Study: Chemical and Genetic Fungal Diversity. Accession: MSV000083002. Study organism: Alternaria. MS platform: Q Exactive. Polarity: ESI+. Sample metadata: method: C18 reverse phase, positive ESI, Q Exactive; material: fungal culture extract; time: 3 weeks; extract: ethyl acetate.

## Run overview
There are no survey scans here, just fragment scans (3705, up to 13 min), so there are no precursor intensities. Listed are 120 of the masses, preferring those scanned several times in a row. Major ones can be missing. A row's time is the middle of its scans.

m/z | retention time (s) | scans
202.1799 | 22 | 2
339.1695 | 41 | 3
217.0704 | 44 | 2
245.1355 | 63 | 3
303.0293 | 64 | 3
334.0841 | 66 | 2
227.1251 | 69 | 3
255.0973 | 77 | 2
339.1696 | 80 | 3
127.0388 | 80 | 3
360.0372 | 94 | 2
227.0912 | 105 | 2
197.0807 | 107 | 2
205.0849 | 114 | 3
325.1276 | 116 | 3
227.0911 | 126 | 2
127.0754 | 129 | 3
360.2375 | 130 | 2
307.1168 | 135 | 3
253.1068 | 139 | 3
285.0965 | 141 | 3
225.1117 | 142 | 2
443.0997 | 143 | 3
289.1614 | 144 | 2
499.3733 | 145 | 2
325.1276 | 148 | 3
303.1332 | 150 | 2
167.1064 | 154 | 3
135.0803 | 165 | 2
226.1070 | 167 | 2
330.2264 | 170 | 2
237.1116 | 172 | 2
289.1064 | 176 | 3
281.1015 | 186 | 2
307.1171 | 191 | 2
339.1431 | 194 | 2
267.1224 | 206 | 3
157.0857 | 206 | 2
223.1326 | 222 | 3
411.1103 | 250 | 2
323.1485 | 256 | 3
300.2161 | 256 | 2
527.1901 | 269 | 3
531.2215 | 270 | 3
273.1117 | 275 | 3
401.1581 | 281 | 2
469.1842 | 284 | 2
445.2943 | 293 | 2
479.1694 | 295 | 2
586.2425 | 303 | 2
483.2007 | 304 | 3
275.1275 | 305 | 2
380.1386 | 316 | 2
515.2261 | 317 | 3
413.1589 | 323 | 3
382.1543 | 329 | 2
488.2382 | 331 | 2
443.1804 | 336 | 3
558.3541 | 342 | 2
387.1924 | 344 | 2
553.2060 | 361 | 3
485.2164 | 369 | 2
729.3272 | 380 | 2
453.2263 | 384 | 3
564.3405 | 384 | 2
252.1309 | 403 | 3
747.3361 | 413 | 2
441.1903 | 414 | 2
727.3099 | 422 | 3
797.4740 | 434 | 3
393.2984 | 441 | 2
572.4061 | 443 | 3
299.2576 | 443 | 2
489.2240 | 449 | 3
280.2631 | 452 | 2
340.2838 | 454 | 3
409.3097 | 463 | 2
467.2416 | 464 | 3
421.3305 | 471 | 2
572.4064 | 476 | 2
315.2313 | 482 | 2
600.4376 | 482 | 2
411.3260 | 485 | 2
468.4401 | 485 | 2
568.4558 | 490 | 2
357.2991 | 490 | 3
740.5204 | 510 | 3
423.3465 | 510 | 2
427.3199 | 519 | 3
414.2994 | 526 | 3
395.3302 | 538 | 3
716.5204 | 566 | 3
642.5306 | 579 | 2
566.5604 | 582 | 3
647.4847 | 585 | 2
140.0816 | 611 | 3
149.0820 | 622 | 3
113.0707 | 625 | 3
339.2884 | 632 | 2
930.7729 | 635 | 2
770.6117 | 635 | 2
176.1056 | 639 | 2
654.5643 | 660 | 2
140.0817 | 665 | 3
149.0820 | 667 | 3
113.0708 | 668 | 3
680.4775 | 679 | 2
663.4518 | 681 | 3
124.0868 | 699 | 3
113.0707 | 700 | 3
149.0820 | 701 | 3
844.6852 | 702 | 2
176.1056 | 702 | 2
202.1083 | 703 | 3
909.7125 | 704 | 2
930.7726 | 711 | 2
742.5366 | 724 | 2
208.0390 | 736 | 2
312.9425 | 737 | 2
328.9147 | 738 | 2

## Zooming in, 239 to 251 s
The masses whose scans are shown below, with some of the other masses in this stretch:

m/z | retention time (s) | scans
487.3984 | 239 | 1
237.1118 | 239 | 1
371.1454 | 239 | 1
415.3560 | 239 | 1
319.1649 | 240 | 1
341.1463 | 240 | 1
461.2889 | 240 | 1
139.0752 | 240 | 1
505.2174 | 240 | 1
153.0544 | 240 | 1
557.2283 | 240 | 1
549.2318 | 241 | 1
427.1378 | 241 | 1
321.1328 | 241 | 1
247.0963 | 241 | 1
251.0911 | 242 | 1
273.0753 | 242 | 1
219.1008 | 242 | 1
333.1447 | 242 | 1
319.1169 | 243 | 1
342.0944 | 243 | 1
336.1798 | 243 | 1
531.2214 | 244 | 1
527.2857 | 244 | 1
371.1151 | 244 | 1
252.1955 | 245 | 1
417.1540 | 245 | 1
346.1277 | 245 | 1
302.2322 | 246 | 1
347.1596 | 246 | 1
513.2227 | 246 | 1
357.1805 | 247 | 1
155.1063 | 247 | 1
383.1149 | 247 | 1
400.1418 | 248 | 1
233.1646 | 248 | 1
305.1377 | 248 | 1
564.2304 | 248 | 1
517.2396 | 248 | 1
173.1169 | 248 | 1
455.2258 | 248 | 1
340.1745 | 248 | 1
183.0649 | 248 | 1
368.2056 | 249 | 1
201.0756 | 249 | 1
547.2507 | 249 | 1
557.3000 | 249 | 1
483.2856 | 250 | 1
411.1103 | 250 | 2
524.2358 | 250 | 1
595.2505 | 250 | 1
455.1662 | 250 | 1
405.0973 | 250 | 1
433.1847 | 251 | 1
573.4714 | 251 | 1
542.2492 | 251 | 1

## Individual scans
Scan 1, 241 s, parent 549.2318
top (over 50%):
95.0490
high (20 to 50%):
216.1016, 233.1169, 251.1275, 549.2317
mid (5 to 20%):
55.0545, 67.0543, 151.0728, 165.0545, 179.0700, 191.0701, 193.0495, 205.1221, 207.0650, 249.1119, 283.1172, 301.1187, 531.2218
Ion C28H37O11+, likely [M+H]+ of C28H36O11; structure open.
Fragment ions:
- 55.0545 C4H7+
- 67.0543 C5H7+
- 95.0490 C6H7O+
- 165.0545 C9H9O3+
- 179.0700 C10H11O3+
- 191.0701 C11H11O3+
- 193.0495 C10H9O4+
- 205.1221 C13H17O2+
- 207.0650 C11H11O4+
- 233.1169 C14H17O3+
- 249.1119 C14H17O4+
- 251.1275 C14H19O4+
- 283.1172 C14H19O6+
- 531.2218 C28H35O10+
- 549.2317 C28H37O11+ precursor

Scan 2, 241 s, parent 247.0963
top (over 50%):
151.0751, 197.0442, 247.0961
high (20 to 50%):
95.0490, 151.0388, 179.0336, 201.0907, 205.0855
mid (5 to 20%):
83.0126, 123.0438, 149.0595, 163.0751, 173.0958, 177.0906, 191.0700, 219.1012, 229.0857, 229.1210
Composition C14H15O4+; not identified further.
Fragment ions:
- 83.0126 C4H3O2+
- 95.0490 C6H7O+
- 123.0438 C7H7O2+
- 149.0595 C9H9O2+
- 151.0388 C8H7O3+
- 151.0751 C9H11O2+
- 163.0751 C10H11O2+
- 173.0958 C12H13O+
- 177.0906 C11H13O2+
- 179.0336 C9H7O4+
- 191.0700 C11H11O3+
- 201.0907 C13H13O2+
- 205.0855 C12H13O3+
- 219.1012 C13H15O3+
- 229.0857 C14H13O3+
- 247.0961 C14H15O4+ precursor

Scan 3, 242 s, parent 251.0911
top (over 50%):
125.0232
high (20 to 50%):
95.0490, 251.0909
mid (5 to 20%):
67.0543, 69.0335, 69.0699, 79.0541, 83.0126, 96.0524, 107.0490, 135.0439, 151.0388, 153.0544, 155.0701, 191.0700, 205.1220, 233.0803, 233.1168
Composition C13H15O5+; not identified further.
Fragment ions:
- 67.0543 C5H7+
- 69.0335 C4H5O+
- 69.0699 C5H9+
- 79.0541 C6H7+
- 83.0126 C4H3O2+
- 95.0490 C6H7O+
- 107.0490 C7H7O+
- 125.0232 C6H5O3+
- 135.0439 C8H7O2+
- 151.0388 C8H7O3+
- 153.0544 C8H9O3+
- 155.0701 C8H11O3+
- 191.0700 C11H11O3+
- 233.0803 C13H13O4+
- 251.0909 C13H15O5+ precursor

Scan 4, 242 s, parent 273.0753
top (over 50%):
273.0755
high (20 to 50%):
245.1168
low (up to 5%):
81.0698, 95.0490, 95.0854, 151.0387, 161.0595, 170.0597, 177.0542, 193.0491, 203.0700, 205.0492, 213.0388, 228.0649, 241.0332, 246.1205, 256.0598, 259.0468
Ion C15H13O5+, likely [M+H]+ of C15H12O5; structure open.

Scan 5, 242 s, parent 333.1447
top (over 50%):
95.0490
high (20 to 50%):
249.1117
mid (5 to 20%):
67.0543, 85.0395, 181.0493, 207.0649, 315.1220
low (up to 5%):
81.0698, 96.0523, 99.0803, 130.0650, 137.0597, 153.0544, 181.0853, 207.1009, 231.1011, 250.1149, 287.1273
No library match. Formula candidates: C17H21N2O5+, score 0.13. Low-mass fragments fit 95.0490 C6H7O+, 85.0395 C3H5N2O+, 67.0543 C5H7+.

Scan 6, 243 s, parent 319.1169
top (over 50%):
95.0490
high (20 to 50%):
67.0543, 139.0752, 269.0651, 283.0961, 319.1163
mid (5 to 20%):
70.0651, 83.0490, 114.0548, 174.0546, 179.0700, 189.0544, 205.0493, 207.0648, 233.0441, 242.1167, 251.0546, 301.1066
Ion C17H19O6+, likely [M+H]+ of C17H18O6; structure open.
Fragment ions:
- 67.0543 C5H7+
- 83.0490 C5H7O+
- 95.0490 C6H7O+
- 139.0752 C8H11O2+
- 179.0700 C10H11O3+
- 189.0544 C11H9O3+
- 205.0493 C11H9O4+
- 207.0648 C11H11O4+
- 233.0441 C12H9O5+
- 251.0546 C12H11O6+
- 283.0961 C17H15O4+
- 301.1066 C17H17O5+
- 319.1163 C17H19O6+ precursor

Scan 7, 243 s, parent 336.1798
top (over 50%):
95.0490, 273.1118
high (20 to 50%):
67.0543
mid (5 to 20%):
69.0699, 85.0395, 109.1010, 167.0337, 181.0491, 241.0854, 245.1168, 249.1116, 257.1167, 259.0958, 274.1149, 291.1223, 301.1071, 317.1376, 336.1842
Ion C18H26NO5+, likely [M+NH4]+ of C18H22O5; structure open.
Fragment ions:
- 67.0543 C5H7+
- 69.0699 C5H9+
- 95.0490 C6H7O+
- 109.1010 C8H13+
- 167.0337 C8H7O4+
- 181.0491 C9H9O4+
- 241.0854 C15H13O3+
- 245.1168 C15H17O3+
- 249.1116 C14H17O4+
- 257.1167 C16H17O3+
- 259.0958 C15H15O4+
- 273.1118 C16H17O4+
- 291.1223 C16H19O5+

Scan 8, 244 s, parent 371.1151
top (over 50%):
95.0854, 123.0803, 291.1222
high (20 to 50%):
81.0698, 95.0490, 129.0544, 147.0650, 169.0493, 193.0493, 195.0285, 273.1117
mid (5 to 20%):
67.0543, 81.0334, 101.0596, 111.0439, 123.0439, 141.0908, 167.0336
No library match. Formula candidates: C17H23O7S+, score 0.81. Top candidate: [M+H]+ of C17H22O7S. Under C17H23O7S+: peaks explained: 291.1222 C16H19O5+, 273.1117 C16H17O4+, 195.0285 C9H7O5+, 193.0493 C10H9O4+, 169.0493 C8H9O4+, 167.0336 C8H7O4+, 147.0650 C6H11O4+, 141.0908 C8H13O2+, 129.0544 C6H9O3+, 123.0803 C8H11O+, 123.0439 C7H7O2+, 111.0439 C6H7O2+, 101.0596 C5H9O2+, 95.0854 C7H11+, 95.0490 C6H7O+, 81.0698 C6H9+, 81.0334 C5H5O+, 67.0543 C5H7+.

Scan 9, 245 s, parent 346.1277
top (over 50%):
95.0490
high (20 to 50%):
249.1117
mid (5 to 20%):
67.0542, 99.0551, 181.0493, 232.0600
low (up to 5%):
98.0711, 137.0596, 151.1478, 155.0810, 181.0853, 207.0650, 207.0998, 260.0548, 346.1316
Tentative composition C18H20NO6+.
Fragment ions:
- 67.0542 C5H7+
- 95.0490 C6H7O+
- 181.0493 C9H9O4+
- 232.0600 C12H10NO4+
- 249.1117 C14H17O4+
- 346.1316 C18H20NO6+ precursor

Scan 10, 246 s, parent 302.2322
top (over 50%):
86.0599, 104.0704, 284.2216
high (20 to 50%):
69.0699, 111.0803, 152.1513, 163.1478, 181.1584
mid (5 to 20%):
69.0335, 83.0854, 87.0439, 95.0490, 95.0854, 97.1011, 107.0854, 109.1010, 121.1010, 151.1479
Ion C16H32NO4+, likely [M+H]+ of C16H31NO4; structure open.
Fragment ions:
- 69.0335 C4H5O+
- 69.0699 C5H9+
- 83.0854 C6H11+
- 86.0599 C4H8NO+
- 87.0439 C4H7O2+
- 95.0490 C6H7O+
- 95.0854 C7H11+
- 97.1011 C7H13+
- 104.0704 C4H10NO2+
- 107.0854 C8H11+
- 109.1010 C8H13+
- 111.0803 C7H11O+
- 121.1010 C9H13+
- 151.1479 C11H19+
- 163.1478 C12H19+
- 181.1584 C12H21O+
- 284.2216 C16H30NO3+

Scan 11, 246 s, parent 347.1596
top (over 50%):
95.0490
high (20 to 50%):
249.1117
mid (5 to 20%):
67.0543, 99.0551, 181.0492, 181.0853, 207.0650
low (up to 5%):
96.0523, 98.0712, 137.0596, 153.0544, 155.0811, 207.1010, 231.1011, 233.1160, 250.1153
Ion C18H23N2O5+, likely [M+H]+ of C18H22N2O5; structure open.
Fragment ions:
- 67.0543 C5H7+
- 95.0490 C6H7O+
- 99.0551 C4H7N2O+
- 155.0811 C7H11N2O2+
- 181.0492 C9H9O4+
- 181.0853 C10H13O3+
- 207.0650 C11H11O4+
- 249.1117 C14H17O4+

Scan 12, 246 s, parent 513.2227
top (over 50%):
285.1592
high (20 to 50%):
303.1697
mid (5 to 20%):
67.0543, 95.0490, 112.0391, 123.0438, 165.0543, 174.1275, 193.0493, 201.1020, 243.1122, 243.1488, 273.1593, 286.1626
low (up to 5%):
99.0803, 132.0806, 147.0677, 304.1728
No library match. Formula candidates: C27H33N2O8+, score 0.71. Under C27H33N2O8+: fragment formulas: 303.1697 C17H23N2O3+, 285.1592 C17H21N2O2+, 273.1593 C16H21N2O2+, 243.1488 C15H19N2O+, 243.1122 C14H15N2O2+, 201.1020 C12H13N2O+, 193.0493 C10H9O4+, 174.1275 C12H16N+, 165.0543 C9H9O3+, 123.0438 C7H7O2+, 112.0391 C5H6NO2+, 95.0490 C6H7O+, 67.0543 C5H7+.

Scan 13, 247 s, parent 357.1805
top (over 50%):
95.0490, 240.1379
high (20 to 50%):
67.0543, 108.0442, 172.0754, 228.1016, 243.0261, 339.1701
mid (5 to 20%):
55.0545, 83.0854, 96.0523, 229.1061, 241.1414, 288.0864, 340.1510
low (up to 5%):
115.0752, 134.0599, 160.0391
Tentative composition C20H25N2O4+.
Fragment ions:
- 55.0545 C4H7+
- 67.0543 C5H7+
- 83.0854 C6H11+
- 95.0490 C6H7O+
- 108.0442 C6H6NO+
- 115.0752 C6H11O2+
- 134.0599 C8H8NO+
- 160.0391 C9H6NO2+
- 172.0754 C11H10NO+
- 228.1016 C14H14NO2+
- 240.1379 C16H18NO+
- 339.1701 C20H23N2O3+

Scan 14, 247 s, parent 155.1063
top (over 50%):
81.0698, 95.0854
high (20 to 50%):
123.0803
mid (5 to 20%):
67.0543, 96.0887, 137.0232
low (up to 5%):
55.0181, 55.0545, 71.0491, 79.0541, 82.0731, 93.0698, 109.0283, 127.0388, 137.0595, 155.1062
Composition C9H15O2+; not identified further.
Fragment ions:
- 67.0543 C5H7+
- 79.0541 C6H7+
- 81.0698 C6H9+
- 95.0854 C7H11+
- 123.0803 C8H11O+
- 155.1062 C9H15O2+ precursor

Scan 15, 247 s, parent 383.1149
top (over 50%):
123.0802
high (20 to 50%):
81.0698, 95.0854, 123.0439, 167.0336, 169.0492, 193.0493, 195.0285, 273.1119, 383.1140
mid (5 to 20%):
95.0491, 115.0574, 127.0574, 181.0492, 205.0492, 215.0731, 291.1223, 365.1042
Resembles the [M+H]+ spectrum of Sumalarin C (CC1CCCC(SCC(O)C(=O)O)CC(=O)c2c(O)cc(O)cc2CC(=O)O1, m/z 413.1265); the precursor differs by -CH2O. 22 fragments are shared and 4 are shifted. Ion C18H23O7S+, neutral C18H22O7S. Treat the relationship as a lead only.
Fragment ions:
- 81.0698 C6H9+
- 95.0491 C6H7O+
- 95.0854 C7H11+
- 123.0439 C7H7O2+
- 123.0802 C8H11O+
- 167.0336 C8H7O4+
- 169.0492 C8H9O4+
- 181.0492 C9H9O4+
- 193.0493 C10H9O4+
- 195.0285 C9H7O5+
- 205.0492 C11H9O4+
- 215.0731 C10H15O3S+
- 273.1119 C16H17O4+
- 291.1223 C16H19O5+
- 383.1140 C18H23O7S+ precursor

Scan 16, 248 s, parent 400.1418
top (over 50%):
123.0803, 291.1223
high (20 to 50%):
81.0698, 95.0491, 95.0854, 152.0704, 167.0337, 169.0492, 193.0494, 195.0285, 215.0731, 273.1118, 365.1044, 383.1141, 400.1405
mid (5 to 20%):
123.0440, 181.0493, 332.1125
Elutes with scan 15, and together they fit one molecule, C18H22O7S, as [M+H]+ there and [M+NH4]+ here. That would make the ion C18H26NO7S+.
Fragment ions:
- 81.0698 C6H9+
- 95.0491 C6H7O+
- 95.0854 C7H11+
- 123.0440 C7H7O2+
- 123.0803 C8H11O+
- 152.0704 C8H10NO2+
- 167.0337 C8H7O4+
- 169.0492 C8H9O4+
- 181.0493 C9H9O4+
- 193.0494 C10H9O4+
- 195.0285 C9H7O5+
- 215.0731 C10H15O3S+
- 273.1118 C16H17O4+
- 291.1223 C16H19O5+
- 332.1125 C17H18NO6+
- 365.1044 C18H21O6S+
- 383.1141 C18H23O7S+
- 400.1405 C18H26NO7S+ precursor

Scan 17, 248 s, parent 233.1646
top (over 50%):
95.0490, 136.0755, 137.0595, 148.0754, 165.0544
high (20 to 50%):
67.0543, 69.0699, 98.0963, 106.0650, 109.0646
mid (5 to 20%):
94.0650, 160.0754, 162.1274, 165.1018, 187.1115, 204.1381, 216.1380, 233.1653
Ion C14H21N2O+, likely [M+H]+ of C14H20N2O; structure open.
Fragment ions:
- 67.0543 C5H7+
- 69.0699 C5H9+
- 94.0650 C6H8N+
- 95.0490 C6H7O+
- 98.0963 C6H12N+
- 106.0650 C7H8N+
- 109.0646 C7H9O+
- 136.0755 C8H10NO+
- 148.0754 C9H10NO+
- 160.0754 C10H10NO+
- 162.1274 C11H16N+
- 165.1018 C9H13N2O+
- 187.1115 C13H15O+
- 204.1381 C13H18NO+
- 216.1380 C14H18NO+
- 233.1653 C14H21N2O+ precursor

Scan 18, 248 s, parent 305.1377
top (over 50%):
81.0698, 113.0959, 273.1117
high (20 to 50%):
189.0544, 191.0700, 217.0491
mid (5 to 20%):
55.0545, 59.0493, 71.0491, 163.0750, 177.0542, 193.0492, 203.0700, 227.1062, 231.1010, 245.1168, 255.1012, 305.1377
Composition C17H21O5+; not identified further.
Fragment ions:
- 55.0545 C4H7+
- 59.0493 C3H7O+
- 71.0491 C4H7O+
- 81.0698 C6H9+
- 113.0959 C7H13O+
- 163.0750 C10H11O2+
- 177.0542 C10H9O3+
- 189.0544 C11H9O3+
- 191.0700 C11H11O3+
- 193.0492 C10H9O4+
- 203.0700 C12H11O3+
- 217.0491 C12H9O4+
- 227.1062 C15H15O2+
- 231.1010 C14H15O3+
- 245.1168 C15H17O3+
- 255.1012 C16H15O3+
- 273.1117 C16H17O4+
- 305.1377 C17H21O5+ precursor

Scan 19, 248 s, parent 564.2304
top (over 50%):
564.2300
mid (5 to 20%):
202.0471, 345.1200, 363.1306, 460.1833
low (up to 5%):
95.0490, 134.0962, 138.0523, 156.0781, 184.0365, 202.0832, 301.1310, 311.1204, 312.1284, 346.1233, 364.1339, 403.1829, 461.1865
Ion C28H35N3NaO8+, likely [M+Na]+ of C28H35N3O8; structure open.
Fragment ions:
- 95.0490 C6H7O+
- 134.0962 C9H12N+
- 138.0523 C5H9NNaO2+
- 156.0781 C9H11NNa+
- 184.0365 C9H7NNaO2+
- 202.0471 C9H9NNaO3+
- 202.0832 C10H13NNaO2+
- 301.1310 C18H18N2NaO+
- 311.1204 C12H20N2NaO6+
- 345.1200 C19H18N2NaO3+
- 363.1306 C19H20N2NaO4+
- 403.1829 C19H28N2NaO6+
- 460.1833 C24H27N3NaO5+
- 564.2300 C28H35N3NaO8+ precursor

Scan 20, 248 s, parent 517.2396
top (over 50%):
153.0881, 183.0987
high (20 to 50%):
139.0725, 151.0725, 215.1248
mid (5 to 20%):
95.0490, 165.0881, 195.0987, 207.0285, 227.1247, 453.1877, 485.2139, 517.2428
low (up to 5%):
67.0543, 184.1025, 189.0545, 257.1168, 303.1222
Tentative composition C26H38NaO9+. Another ion of the same compound would help confirm this.
Fragment ions:
- 95.0490 C6H7O+
- 139.0725 C6H12NaO2+
- 151.0725 C7H12NaO2+
- 153.0881 C7H14NaO2+
- 165.0881 C8H14NaO2+
- 183.0987 C8H16NaO3+
- 195.0987 C9H16NaO3+
- 207.0285 C10H7O5+
- 215.1248 C9H20NaO4+
- 227.1247 C10H20NaO4+
- 485.2139 C25H34NaO8+
- 517.2428 C26H38NaO9+ precursor

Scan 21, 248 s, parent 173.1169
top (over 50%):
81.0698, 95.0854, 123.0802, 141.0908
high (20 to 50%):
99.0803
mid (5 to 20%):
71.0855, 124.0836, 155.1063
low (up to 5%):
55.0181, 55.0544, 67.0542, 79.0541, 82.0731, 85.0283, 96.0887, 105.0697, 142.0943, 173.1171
Composition C9H17O3+; not identified further.
Fragment ions:
- 67.0542 C5H7+
- 71.0855 C5H11+
- 79.0541 C6H7+
- 81.0698 C6H9+
- 95.0854 C7H11+
- 99.0803 C6H11O+
- 123.0802 C8H11O+
- 141.0908 C8H13O2+
- 155.1063 C9H15O2+
- 173.1171 C9H17O3+ precursor

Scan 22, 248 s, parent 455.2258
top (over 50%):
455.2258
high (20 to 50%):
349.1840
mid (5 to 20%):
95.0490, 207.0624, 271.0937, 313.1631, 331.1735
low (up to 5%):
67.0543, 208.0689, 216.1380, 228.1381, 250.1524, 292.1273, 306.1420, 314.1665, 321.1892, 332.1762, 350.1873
Ion C22H32N4NaO5+, likely [M+Na]+ of C22H32N4O5; structure open.
Fragment ions:
- 67.0543 C5H7+
- 95.0490 C6H7O+
- 207.0624 C9H12NaO4+
- 216.1380 C14H18NO+
- 228.1381 C15H18NO+
- 271.0937 C14H16NaO4+
- 306.1420 C13H21N3NaO4+
- 313.1631 C15H22N4NaO2+
- 321.1892 C14H26N4NaO3+
- 331.1735 C15H24N4NaO3+
- 349.1840 C15H26N4NaO4+
- 455.2258 C22H32N4NaO5+ precursor
Ranked candidates for C22H32N4O5 [M+Na]+:
- CC(C)CC1NC(=O)C(C)N(C)C(=O)CNC(=O)C(C(O)c2ccccc2)N(C)C1=O 0.51
- something else 0.49

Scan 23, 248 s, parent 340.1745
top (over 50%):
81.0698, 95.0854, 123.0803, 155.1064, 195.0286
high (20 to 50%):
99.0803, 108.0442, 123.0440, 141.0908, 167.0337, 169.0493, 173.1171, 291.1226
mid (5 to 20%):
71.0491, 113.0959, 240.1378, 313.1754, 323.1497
Composition C17H26NO6+; not identified further.
Fragment ions:
- 71.0491 C4H7O+
- 81.0698 C6H9+
- 95.0854 C7H11+
- 99.0803 C6H11O+
- 113.0959 C7H13O+
- 123.0440 C7H7O2+
- 123.0803 C8H11O+
- 141.0908 C8H13O2+
- 155.1064 C9H15O2+
- 167.0337 C8H7O4+
- 169.0493 C8H9O4+
- 173.1171 C9H17O3+
- 195.0286 C9H7O5+
- 240.1378 C16H18NO+
- 291.1226 C16H19O5+

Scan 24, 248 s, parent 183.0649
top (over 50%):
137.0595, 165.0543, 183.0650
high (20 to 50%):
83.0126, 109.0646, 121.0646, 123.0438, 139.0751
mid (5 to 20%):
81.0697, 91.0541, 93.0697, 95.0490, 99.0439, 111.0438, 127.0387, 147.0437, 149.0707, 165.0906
Composition C9H11O4+; not identified further.
Fragment ions:
- 81.0697 C6H9+
- 83.0126 C4H3O2+
- 91.0541 C7H7+
- 93.0697 C7H9+
- 95.0490 C6H7O+
- 99.0439 C5H7O2+
- 109.0646 C7H9O+
- 111.0438 C6H7O2+
- 121.0646 C8H9O+
- 123.0438 C7H7O2+
- 127.0387 C6H7O3+
- 137.0595 C8H9O2+
- 139.0751 C8H11O2+
- 147.0437 C9H7O2+
- 165.0543 C9H9O3+
- 183.0650 C9H11O4+ precursor

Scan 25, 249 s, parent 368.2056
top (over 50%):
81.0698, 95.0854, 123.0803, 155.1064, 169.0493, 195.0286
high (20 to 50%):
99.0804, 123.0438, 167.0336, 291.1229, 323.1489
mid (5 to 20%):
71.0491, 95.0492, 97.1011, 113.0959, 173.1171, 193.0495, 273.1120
Tentative composition C19H30NO6+.
Fragment ions:
- 71.0491 C4H7O+
- 81.0698 C6H9+
- 95.0492 C6H7O+
- 95.0854 C7H11+
- 97.1011 C7H13+
- 99.0804 C6H11O+
- 113.0959 C7H13O+
- 123.0438 C7H7O2+
- 123.0803 C8H11O+
- 155.1064 C9H15O2+
- 167.0336 C8H7O4+
- 169.0493 C8H9O4+
- 173.1171 C9H17O3+
- 193.0495 C10H9O4+
- 195.0286 C9H7O5+
- 273.1120 C16H17O4+
- 291.1229 C16H19O5+
- 323.1489 C17H23O6+

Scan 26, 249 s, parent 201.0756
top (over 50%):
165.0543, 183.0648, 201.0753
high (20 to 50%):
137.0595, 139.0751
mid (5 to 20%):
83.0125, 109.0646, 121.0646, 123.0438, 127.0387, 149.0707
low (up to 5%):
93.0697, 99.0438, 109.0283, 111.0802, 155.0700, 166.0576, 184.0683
Composition C9H13O5+; not identified further.
Fragment ions:
- 83.0125 C4H3O2+
- 99.0438 C5H7O2+
- 109.0646 C7H9O+
- 111.0802 C7H11O+
- 121.0646 C8H9O+
- 123.0438 C7H7O2+
- 127.0387 C6H7O3+
- 137.0595 C8H9O2+
- 139.0751 C8H11O2+
- 165.0543 C9H9O3+
- 183.0648 C9H11O4+
- 201.0753 C9H13O5+ precursor

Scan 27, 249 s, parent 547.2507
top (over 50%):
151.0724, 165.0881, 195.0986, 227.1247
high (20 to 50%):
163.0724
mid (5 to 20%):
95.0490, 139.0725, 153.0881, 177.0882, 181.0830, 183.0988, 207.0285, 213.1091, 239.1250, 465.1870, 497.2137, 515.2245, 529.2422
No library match. Formula candidates: C27H40NaO10+, score 0.34. Low-mass fragments fit 95.0490 C6H7O+.

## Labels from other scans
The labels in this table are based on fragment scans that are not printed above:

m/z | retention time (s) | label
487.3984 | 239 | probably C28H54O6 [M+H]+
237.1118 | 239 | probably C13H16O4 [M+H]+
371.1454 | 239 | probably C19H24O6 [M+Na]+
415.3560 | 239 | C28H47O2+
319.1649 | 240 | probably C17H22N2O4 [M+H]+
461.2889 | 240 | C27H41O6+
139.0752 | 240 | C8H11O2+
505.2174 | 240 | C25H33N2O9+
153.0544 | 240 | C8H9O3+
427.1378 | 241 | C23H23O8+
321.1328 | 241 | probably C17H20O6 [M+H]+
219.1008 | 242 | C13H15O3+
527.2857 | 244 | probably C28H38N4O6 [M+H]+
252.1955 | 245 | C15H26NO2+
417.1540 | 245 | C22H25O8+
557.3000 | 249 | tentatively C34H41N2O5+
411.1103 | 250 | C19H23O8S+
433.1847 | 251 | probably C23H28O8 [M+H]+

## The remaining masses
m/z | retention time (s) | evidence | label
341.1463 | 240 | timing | probably [M+Na]+ of the molecule that gives 319.1649 (C17H22N2O4)
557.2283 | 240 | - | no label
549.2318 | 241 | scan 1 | probably C28H36O11 [M+H]+
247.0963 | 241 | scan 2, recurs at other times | C14H15O4+ (perhaps background, or a peak's tail)
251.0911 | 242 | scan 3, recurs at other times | C13H15O5+ (perhaps background, or a peak's tail)
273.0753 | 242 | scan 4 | probably C15H12O5 [M+H]+
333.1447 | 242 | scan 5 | no label
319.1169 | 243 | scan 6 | probably C17H18O6 [M+H]+
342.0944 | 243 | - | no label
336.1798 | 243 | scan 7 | probably C18H22O5 [M+NH4]+
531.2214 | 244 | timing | probably [M+H-H2O]+ of the molecule that gives 549.2318 (C28H36O11)
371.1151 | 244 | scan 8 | no label
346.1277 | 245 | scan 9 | tentatively C18H20NO6+
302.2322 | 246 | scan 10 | probably C16H31NO4 [M+H]+
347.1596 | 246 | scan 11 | probably C18H22N2O5 [M+H]+
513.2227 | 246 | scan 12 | no label
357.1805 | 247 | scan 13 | tentatively C20H25N2O4+
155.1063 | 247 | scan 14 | C9H15O2+
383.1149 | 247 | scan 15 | probably C18H22O7S [M+H]+
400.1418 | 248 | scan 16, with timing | probably [M+NH4]+ of the molecule that gives 383.1149 (C18H22O7S)
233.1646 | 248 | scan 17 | probably C14H20N2O [M+H]+
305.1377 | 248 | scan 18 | C17H21O5+
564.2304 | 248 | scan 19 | probably C28H35N3O8 [M+Na]+
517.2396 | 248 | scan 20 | tentatively C26H38NaO9+
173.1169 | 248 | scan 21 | C9H17O3+
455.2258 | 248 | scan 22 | probably C22H32N4O5 [M+Na]+
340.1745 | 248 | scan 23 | C17H26NO6+
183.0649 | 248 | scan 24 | C9H11O4+
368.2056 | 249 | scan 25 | tentatively C19H30NO6+
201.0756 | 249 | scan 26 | C9H13O5+
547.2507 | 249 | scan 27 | no label
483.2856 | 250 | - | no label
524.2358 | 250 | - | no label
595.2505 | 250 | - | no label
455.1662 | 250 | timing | probably [M+Na]+ of the molecule that gives 433.1847 (C23H28O8)
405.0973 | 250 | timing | probably [M+Na]+ of the molecule that gives 383.1149 (C18H22O7S)
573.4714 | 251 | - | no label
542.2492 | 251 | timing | probably [M+H]+ of the molecule that gives 564.2304 (C28H35N3O8)

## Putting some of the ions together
- At 240 s, 2 masses probably come from one molecule, C17H22N2O4: 319.1649 [M+H]+ and 341.1463 [M+Na]+.
- At 241 s, 2 masses probably come from one molecule, C28H36O11: 549.2318 [M+H]+ and 531.2214 [M+H-H2O]+.
- At 247 s, 3 masses probably come from one molecule, C18H22O7S: 383.1149 [M+H]+, 405.0973 [M+Na]+ and 400.1418 [M+NH4]+.
- At 248 s, 2 masses probably come from one molecule, C28H35N3O8: 564.2304 [M+Na]+ and 542.2492 [M+H]+.
- At 251 s, 2 masses probably come from one molecule, C23H28O8: 433.1847 [M+H]+ and 455.1662 [M+Na]+.